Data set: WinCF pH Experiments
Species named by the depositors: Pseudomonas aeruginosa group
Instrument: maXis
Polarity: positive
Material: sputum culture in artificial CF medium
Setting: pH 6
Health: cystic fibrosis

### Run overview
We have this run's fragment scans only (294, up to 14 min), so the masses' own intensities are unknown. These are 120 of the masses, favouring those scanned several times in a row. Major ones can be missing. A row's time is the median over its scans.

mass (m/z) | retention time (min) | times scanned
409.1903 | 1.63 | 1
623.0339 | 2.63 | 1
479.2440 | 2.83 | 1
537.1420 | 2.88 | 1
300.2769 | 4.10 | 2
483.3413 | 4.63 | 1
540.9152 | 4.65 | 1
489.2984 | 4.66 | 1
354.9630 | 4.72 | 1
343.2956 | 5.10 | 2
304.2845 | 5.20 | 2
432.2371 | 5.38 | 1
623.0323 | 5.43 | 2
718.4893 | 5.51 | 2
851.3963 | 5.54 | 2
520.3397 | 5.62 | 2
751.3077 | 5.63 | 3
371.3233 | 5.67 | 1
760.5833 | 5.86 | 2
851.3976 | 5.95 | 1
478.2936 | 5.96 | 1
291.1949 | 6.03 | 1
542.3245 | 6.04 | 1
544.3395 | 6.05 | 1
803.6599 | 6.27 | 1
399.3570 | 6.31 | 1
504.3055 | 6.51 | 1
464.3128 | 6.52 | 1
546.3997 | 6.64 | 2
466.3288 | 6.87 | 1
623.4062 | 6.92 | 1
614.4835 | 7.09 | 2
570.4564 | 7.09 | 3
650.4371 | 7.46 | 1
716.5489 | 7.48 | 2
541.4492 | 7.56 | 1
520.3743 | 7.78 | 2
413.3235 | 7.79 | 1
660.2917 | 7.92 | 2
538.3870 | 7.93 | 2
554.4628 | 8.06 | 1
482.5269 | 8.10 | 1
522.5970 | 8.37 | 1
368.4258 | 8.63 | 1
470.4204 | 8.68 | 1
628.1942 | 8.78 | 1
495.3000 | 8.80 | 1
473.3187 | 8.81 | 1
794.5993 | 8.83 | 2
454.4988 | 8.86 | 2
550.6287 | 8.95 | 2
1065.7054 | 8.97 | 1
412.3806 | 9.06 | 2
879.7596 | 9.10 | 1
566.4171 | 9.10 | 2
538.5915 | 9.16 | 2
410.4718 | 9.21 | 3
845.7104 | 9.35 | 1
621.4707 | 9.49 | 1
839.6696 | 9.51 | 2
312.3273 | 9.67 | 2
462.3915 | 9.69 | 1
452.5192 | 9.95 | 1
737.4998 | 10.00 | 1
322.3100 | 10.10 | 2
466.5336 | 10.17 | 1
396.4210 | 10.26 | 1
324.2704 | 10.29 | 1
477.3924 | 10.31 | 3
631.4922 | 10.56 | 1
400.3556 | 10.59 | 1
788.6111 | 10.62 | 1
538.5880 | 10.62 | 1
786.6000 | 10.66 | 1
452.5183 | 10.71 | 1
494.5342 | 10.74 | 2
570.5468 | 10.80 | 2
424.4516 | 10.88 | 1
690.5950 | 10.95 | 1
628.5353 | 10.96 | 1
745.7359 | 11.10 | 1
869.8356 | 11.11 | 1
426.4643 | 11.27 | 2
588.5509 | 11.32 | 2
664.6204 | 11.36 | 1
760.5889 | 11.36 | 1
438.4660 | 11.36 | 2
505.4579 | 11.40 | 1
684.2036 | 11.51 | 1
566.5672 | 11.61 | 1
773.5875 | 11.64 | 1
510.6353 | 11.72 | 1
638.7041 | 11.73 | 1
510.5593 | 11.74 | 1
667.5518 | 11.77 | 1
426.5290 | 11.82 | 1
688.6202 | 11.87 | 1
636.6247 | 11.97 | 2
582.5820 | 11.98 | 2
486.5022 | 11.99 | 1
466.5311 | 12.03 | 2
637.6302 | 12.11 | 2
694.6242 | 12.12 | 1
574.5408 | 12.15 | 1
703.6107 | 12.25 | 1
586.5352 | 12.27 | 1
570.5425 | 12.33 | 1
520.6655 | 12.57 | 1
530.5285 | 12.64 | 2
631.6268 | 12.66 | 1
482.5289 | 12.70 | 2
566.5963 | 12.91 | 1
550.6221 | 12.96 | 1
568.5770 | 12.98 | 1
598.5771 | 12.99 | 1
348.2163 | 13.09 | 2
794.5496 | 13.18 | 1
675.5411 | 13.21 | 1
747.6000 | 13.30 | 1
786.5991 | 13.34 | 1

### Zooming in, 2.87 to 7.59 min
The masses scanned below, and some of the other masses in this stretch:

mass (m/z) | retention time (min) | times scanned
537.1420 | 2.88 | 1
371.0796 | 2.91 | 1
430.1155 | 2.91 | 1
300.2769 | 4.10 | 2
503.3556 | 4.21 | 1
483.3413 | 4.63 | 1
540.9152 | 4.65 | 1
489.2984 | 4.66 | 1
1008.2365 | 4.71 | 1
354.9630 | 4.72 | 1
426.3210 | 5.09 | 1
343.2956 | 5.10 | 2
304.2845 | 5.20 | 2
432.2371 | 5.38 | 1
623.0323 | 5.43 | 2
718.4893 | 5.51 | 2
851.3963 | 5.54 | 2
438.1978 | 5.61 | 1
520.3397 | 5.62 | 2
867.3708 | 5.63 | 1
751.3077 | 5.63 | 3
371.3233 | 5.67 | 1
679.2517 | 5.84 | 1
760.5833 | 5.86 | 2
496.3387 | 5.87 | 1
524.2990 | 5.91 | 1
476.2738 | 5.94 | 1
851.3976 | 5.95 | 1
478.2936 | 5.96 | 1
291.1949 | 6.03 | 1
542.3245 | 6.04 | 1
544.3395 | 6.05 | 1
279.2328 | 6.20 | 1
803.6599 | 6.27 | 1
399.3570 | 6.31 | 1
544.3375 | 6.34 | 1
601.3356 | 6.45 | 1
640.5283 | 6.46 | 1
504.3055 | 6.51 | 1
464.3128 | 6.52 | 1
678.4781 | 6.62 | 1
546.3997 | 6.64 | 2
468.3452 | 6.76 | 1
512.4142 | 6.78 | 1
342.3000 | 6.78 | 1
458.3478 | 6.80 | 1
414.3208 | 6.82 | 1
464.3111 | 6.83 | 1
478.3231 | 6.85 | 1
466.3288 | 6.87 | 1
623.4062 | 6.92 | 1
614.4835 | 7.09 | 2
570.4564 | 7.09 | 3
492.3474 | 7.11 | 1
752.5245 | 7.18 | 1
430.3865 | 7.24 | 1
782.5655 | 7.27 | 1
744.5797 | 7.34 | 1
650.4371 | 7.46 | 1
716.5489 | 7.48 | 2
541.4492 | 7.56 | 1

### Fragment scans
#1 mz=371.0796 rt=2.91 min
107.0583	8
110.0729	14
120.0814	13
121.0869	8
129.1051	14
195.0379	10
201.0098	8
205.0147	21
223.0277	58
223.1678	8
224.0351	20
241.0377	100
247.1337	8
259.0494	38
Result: Ion formula probably C19H16ClN2O4+. A better scan would help confirm this.
Peak formulas, by exact mass: 120.0814 C8H10N+; 201.0098 C12H6ClO+; 205.0147 C10H6ClN2O+; 241.0377 C10H10ClN2O3+

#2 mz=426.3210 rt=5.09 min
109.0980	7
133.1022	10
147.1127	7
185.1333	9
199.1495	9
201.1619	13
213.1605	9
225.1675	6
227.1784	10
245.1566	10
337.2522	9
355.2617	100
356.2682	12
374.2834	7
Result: Likely cholic acid, CC(CCC(=O)O)C1CCC2C3C(O)CC4CC(O)CCC4(C)C3CC(O)C12C or a close isomer (C24H40O5, [M+NH4]+). Likely class: Steroids and steroid derivatives.
Peak formulas, by exact mass: 185.1333 C14H17+; 227.1784 C17H23+; 337.2522 C24H33O+; 355.2617 C24H35O2+; 356.2682 C24H36O2+•
Candidates for C24H40O5 [M+NH4]+, with the chance of each: cholic acid, CC(CCC(=O)O)C1CCC2C3C(O)CC4CC(O)CCC4(C)C3CC(O)C12C 0.32; CC(CCC(=O)O)C1CCC2C3C(O)CC4CCC(O)CC4(C)C3CC(O)C12C 0.06; 1beta,3alpha,7alpha-Trihydroxy-5beta-cholan-24-oic Acid, CC(CCC(=O)O)C1CCC2C3C(O)CC4CC(O)CC(O)C4(C)C3CCC12C 0.06; CC(CCC(=O)O)C1CCC2C3C(O)CC4CC(O)CCC4(C)C3C(O)CC12C 0.04; not listed 0.52

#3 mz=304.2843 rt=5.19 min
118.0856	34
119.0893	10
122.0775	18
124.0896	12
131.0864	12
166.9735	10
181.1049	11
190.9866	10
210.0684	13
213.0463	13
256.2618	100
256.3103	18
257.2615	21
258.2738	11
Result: Ion formula probably C17H38NO3+.

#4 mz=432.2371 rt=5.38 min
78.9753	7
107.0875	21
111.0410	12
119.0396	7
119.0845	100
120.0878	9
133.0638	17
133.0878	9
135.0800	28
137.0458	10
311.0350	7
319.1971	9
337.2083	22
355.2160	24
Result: Ion formula probably C24H34NO6+.
Peak formulas, by exact mass: 119.0845 C9H11+; 133.0638 C9H9O+; 135.0800 C9H11O+; 355.2160 C22H29NO3+•

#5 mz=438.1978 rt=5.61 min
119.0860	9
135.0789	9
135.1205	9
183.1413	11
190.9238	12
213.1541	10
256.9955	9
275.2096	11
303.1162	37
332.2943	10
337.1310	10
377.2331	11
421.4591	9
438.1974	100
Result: Fragments with one fitting formula: 119.0860 C9H11+. No confident formula. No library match.

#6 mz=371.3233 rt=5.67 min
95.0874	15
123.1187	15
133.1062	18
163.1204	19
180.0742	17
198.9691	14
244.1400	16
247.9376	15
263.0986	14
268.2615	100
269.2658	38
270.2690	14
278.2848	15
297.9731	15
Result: No confident formula. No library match.

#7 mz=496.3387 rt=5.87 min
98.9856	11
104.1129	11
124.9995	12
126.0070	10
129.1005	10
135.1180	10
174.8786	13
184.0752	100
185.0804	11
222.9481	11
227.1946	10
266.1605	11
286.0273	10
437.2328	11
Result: Ion formula probably C24H51NO7P+.
Peak formulas, by exact mass: 124.9995 C2H6O4P+; 184.0752 C12H10NO+

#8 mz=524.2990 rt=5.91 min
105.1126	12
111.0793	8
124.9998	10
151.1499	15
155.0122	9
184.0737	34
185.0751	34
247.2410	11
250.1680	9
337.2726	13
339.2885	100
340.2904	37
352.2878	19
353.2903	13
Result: Likely the lipid LPS 18:1 (C24H46NO9P, [M+H]+).
Peak formulas, by exact mass: 111.0793 C7H11O+; 124.9998 C2H6O4P+; 184.0737 C5H15NO4P+; 247.2410 C18H31+; 337.2726 C21H37O3+; 339.2885 C21H39O3+

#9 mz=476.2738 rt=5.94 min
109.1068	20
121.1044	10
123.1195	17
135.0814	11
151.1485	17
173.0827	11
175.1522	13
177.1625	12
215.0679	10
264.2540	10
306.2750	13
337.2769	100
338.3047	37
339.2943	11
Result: Ion formula probably C21H44NNaO7P+. A better scan would help confirm this.

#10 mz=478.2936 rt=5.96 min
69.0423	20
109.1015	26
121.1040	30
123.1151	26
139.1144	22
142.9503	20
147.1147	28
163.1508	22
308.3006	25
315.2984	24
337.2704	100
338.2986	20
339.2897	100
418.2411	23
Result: Ion formula probably C23H45NO7P+.

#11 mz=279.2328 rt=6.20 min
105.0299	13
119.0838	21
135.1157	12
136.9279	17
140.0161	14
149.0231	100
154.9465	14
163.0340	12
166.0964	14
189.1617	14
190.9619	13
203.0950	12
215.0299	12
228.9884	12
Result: Ion formula probably C18H31O2+. Some main peaks are unassigned, so the spectrum may be mixed.

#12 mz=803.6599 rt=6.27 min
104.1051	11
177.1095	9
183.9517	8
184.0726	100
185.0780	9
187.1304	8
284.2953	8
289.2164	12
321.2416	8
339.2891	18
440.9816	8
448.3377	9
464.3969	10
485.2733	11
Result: Tentatively the lipid SM 40:0;O4 (C45H93N2O8P, [M+H-H2O]+). A better scan would help confirm this.
Peak formulas, by exact mass: 184.0726 C5H15NO4P+; 284.2953 C18H38NO+; 289.2164 C19H29O2+; 321.2416 C20H33O3+; 339.2891 C21H39O3+

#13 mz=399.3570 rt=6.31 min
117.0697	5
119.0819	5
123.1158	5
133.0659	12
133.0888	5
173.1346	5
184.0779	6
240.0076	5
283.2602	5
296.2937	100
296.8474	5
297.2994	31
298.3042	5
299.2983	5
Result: Ion C23H47N2O3+, likely [M+H]+ of C23H46N2O3; structure open. Likely class: Carboxylic acids and derivatives.
Peak formulas, by exact mass: 117.0697 C9H9+; 119.0819 C4H11N2O2+; 123.1158 C9H15+; 296.2937 C19H38NO+
Candidates for C23H46N2O3 [M+H]+, with the chance of each: pendecamaine, CCCCCCCCCCCCCCCC(=O)NCCC[N+](C)(C)CC(=O)[O-] 0.50; not listed 0.50

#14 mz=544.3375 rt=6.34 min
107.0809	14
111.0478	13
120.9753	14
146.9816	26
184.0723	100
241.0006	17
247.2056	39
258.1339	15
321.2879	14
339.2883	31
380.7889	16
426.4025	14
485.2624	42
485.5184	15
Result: Ion formula probably C26H52NNaO7P+.

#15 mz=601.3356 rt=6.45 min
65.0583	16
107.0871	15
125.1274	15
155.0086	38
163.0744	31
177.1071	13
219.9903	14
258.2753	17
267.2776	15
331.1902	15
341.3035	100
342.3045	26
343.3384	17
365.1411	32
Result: Ion formula probably C27H54O12P+. A better scan would help confirm this.

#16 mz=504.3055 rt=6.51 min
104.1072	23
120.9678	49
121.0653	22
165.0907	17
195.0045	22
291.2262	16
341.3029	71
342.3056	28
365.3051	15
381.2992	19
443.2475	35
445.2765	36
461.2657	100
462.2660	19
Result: Likely the lipid LPE 18:0 (C23H48NO7P, [M+Na]+).
Peak formulas, by exact mass: 104.1072 C5H14NO+; 120.9678 C2H2O4P+; 121.0653 C8H9O+; 165.0907 C10H13O2+; 341.3029 C21H41O3+; 461.2657 C21H43NaO7P+ (loss of C2H5N)

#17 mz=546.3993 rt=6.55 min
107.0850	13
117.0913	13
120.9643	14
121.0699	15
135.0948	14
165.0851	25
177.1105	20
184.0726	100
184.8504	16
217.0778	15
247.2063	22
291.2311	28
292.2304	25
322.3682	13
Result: Fragments with one fitting formula: 117.0913 C6H13O2+, 107.0850 C8H11+. No confident formula. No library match.

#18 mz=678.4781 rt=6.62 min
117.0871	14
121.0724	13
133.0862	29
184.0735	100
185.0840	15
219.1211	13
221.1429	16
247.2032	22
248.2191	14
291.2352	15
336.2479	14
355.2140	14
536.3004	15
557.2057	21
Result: Fragments with one fitting formula: 133.0862 C6H13O3+. Possible markers: 133.0862 (polyethylene glycol unit). No confident formula. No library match.

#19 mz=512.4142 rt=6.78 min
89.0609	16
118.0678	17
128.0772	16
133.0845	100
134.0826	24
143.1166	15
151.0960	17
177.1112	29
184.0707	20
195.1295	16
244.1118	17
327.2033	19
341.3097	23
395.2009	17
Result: Ion formula probably C26H58NO8+. A better scan would help confirm this. Some main peaks are unassigned, so the spectrum may be mixed.

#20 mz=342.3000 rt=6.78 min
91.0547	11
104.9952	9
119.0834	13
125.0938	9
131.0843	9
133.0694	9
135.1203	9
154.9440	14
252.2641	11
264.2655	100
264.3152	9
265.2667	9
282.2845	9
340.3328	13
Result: The ion is C20H40NO3+.

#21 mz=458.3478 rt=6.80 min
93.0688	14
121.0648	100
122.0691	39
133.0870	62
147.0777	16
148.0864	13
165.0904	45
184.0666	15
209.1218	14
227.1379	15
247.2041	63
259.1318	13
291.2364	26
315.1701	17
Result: Ion formula probably C25H48NO6+. A better scan would help confirm this.

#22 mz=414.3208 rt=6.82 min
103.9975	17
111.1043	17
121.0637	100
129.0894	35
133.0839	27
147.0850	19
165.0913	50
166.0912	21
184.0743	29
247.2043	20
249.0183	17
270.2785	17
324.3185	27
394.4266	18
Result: Ion formula probably C23H44NO5+. Some main peaks are unassigned, so the spectrum may be mixed.

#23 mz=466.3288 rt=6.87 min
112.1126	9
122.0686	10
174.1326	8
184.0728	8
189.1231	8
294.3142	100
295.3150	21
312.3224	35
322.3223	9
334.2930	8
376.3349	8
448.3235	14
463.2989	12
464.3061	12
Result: Likely the lipid LPE O-18:1 (C23H48NO6P, [M+H]+).
Peak formulas, by exact mass: 112.1126 C7H14N+; 184.0728 C5H15NO4P+; 294.3142 C20H40N+

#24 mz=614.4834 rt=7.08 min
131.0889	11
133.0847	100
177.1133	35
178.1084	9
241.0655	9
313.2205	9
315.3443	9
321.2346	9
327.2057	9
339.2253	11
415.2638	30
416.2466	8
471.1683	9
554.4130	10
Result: Ion formula probably C31H68NO10+.
Peak formulas, by exact mass: 133.0847 C6H13O3+; 178.1084 C7H16NO4+; 416.2466 C17H38NO10+
Candidates for C31H64O10 [M+NH4]+, with the chance of each: CCCCCCCCCCCCCOCCOCCOCCOCCOCCOCCOCCOCCOCCO 0.19; not listed 0.81

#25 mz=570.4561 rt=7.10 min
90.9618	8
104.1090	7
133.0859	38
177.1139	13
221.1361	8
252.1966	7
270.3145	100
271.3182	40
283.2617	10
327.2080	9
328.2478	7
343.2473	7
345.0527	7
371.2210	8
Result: Ion formula probably C29H64NO9+. Likely class: Organooxygen compounds. A better scan would help confirm this.
Peak formulas, by exact mass: 133.0859 C6H13O3+; 177.1139 C11H15NO+•; 252.1966 C15H26NO2+; 270.3145 C18H40N+; 283.2617 C18H35O2+

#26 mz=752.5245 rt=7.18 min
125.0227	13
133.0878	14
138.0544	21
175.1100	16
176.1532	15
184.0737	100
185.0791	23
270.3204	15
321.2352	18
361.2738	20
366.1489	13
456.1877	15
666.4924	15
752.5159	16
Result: Likely the lipid PC 34:5 (C42H74NO8P, [M+H]+).
Peak formulas, by exact mass: 125.0227 C6H5O3+; 138.0544 C7H8NO2+; 184.0737 C5H15NO4P+; 361.2738 C23H37O3+; 456.1877 C22H33O8P+•; 752.5159 precursor

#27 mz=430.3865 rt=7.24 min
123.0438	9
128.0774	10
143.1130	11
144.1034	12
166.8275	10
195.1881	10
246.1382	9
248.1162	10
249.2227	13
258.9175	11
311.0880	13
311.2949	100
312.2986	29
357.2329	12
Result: Ion formula probably C25H52NO4+. A better scan would help confirm this. Some main peaks are unassigned, so the spectrum may be mixed.

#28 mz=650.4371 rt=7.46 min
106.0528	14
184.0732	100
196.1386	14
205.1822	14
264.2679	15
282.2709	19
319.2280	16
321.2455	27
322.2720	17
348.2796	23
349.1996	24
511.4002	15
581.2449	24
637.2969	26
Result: Tentatively the lipid PC 25:1;O (C33H64NO9P, [M+H]+).
Peak formulas, by exact mass: 184.0732 C5H15NO4P+; 205.1822 C14H23N+•; 264.2679 C18H34N+; 319.2280 C20H31O3+; 321.2455 C23H31N+•; 322.2720 C20H36NO2+; 349.1996 C20H29O5+; 511.4002 C30H55O6+

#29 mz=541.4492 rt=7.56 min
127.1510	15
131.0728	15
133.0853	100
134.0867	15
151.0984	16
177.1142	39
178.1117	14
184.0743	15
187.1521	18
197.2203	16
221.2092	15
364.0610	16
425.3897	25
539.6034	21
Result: Ion formula probably C28H62NO8+. The selected precursor is its M+1 isotope peak.

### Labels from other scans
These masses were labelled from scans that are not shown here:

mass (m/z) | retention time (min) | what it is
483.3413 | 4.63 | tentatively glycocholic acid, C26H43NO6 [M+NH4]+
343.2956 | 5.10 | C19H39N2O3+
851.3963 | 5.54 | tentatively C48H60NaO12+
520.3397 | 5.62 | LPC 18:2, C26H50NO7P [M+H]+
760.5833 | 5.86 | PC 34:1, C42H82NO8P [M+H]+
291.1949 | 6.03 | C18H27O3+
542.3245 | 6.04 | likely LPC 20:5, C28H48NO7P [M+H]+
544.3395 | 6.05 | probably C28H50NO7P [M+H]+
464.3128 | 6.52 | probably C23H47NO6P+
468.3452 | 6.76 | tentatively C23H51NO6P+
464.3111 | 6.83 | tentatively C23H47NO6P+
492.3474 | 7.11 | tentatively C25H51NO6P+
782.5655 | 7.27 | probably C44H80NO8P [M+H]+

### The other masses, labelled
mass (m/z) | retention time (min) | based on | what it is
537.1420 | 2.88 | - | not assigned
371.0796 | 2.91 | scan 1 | tentatively C19H16ClN2O4+
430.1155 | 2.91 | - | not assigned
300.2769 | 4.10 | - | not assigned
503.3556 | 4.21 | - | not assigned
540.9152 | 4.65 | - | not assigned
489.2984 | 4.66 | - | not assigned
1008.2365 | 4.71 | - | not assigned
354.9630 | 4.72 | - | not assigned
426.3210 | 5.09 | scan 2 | likely cholic acid or an isomer, C24H40O5 [M+NH4]+
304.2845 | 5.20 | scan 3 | tentatively C17H38NO3+
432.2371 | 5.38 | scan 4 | tentatively C24H34NO6+
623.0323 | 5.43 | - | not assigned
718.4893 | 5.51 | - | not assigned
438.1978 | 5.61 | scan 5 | not assigned
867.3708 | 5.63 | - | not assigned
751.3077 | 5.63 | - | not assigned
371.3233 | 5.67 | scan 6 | not assigned
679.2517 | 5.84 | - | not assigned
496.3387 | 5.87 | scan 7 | tentatively C24H51NO7P+
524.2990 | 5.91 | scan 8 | likely LPS 18:1, C24H46NO9P [M+H]+
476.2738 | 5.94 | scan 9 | tentatively C21H44NNaO7P+
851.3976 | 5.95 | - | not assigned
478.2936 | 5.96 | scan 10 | tentatively C23H45NO7P+
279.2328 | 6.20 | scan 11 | tentatively C18H31O2+ (the spectrum may be mixed)
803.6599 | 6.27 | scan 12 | tentatively SM 40:0;O4, C45H93N2O8P [M+H-H2O]+
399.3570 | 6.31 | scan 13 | probably C23H46N2O3 [M+H]+
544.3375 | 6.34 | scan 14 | tentatively C26H52NNaO7P+
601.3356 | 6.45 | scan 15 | tentatively C27H54O12P+
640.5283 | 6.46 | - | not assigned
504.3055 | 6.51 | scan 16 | likely LPE 18:0, C23H48NO7P [M+Na]+
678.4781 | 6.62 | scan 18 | not assigned
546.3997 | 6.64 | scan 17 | not assigned
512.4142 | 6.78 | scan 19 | tentatively C26H58NO8+ (the spectrum may be mixed)
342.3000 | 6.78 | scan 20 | probably C20H40NO3+
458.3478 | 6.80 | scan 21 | tentatively C25H48NO6+
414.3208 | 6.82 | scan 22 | tentatively C23H44NO5+ (the spectrum may be mixed)
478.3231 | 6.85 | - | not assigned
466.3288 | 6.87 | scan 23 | likely LPE O-18:1, C23H48NO6P [M+H]+
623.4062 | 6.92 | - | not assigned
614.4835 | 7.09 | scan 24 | tentatively C31H68NO10+
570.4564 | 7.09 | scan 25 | tentatively C29H64NO9+
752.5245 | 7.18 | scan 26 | likely PC 34:5, C42H74NO8P [M+H]+
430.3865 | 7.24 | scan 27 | tentatively C25H52NO4+ (the spectrum may be mixed)
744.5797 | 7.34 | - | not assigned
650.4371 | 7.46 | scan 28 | tentatively PC 25:1;O, C33H64NO9P [M+H]+
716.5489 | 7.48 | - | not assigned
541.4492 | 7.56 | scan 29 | perhaps an isotope peak of C28H62NO8+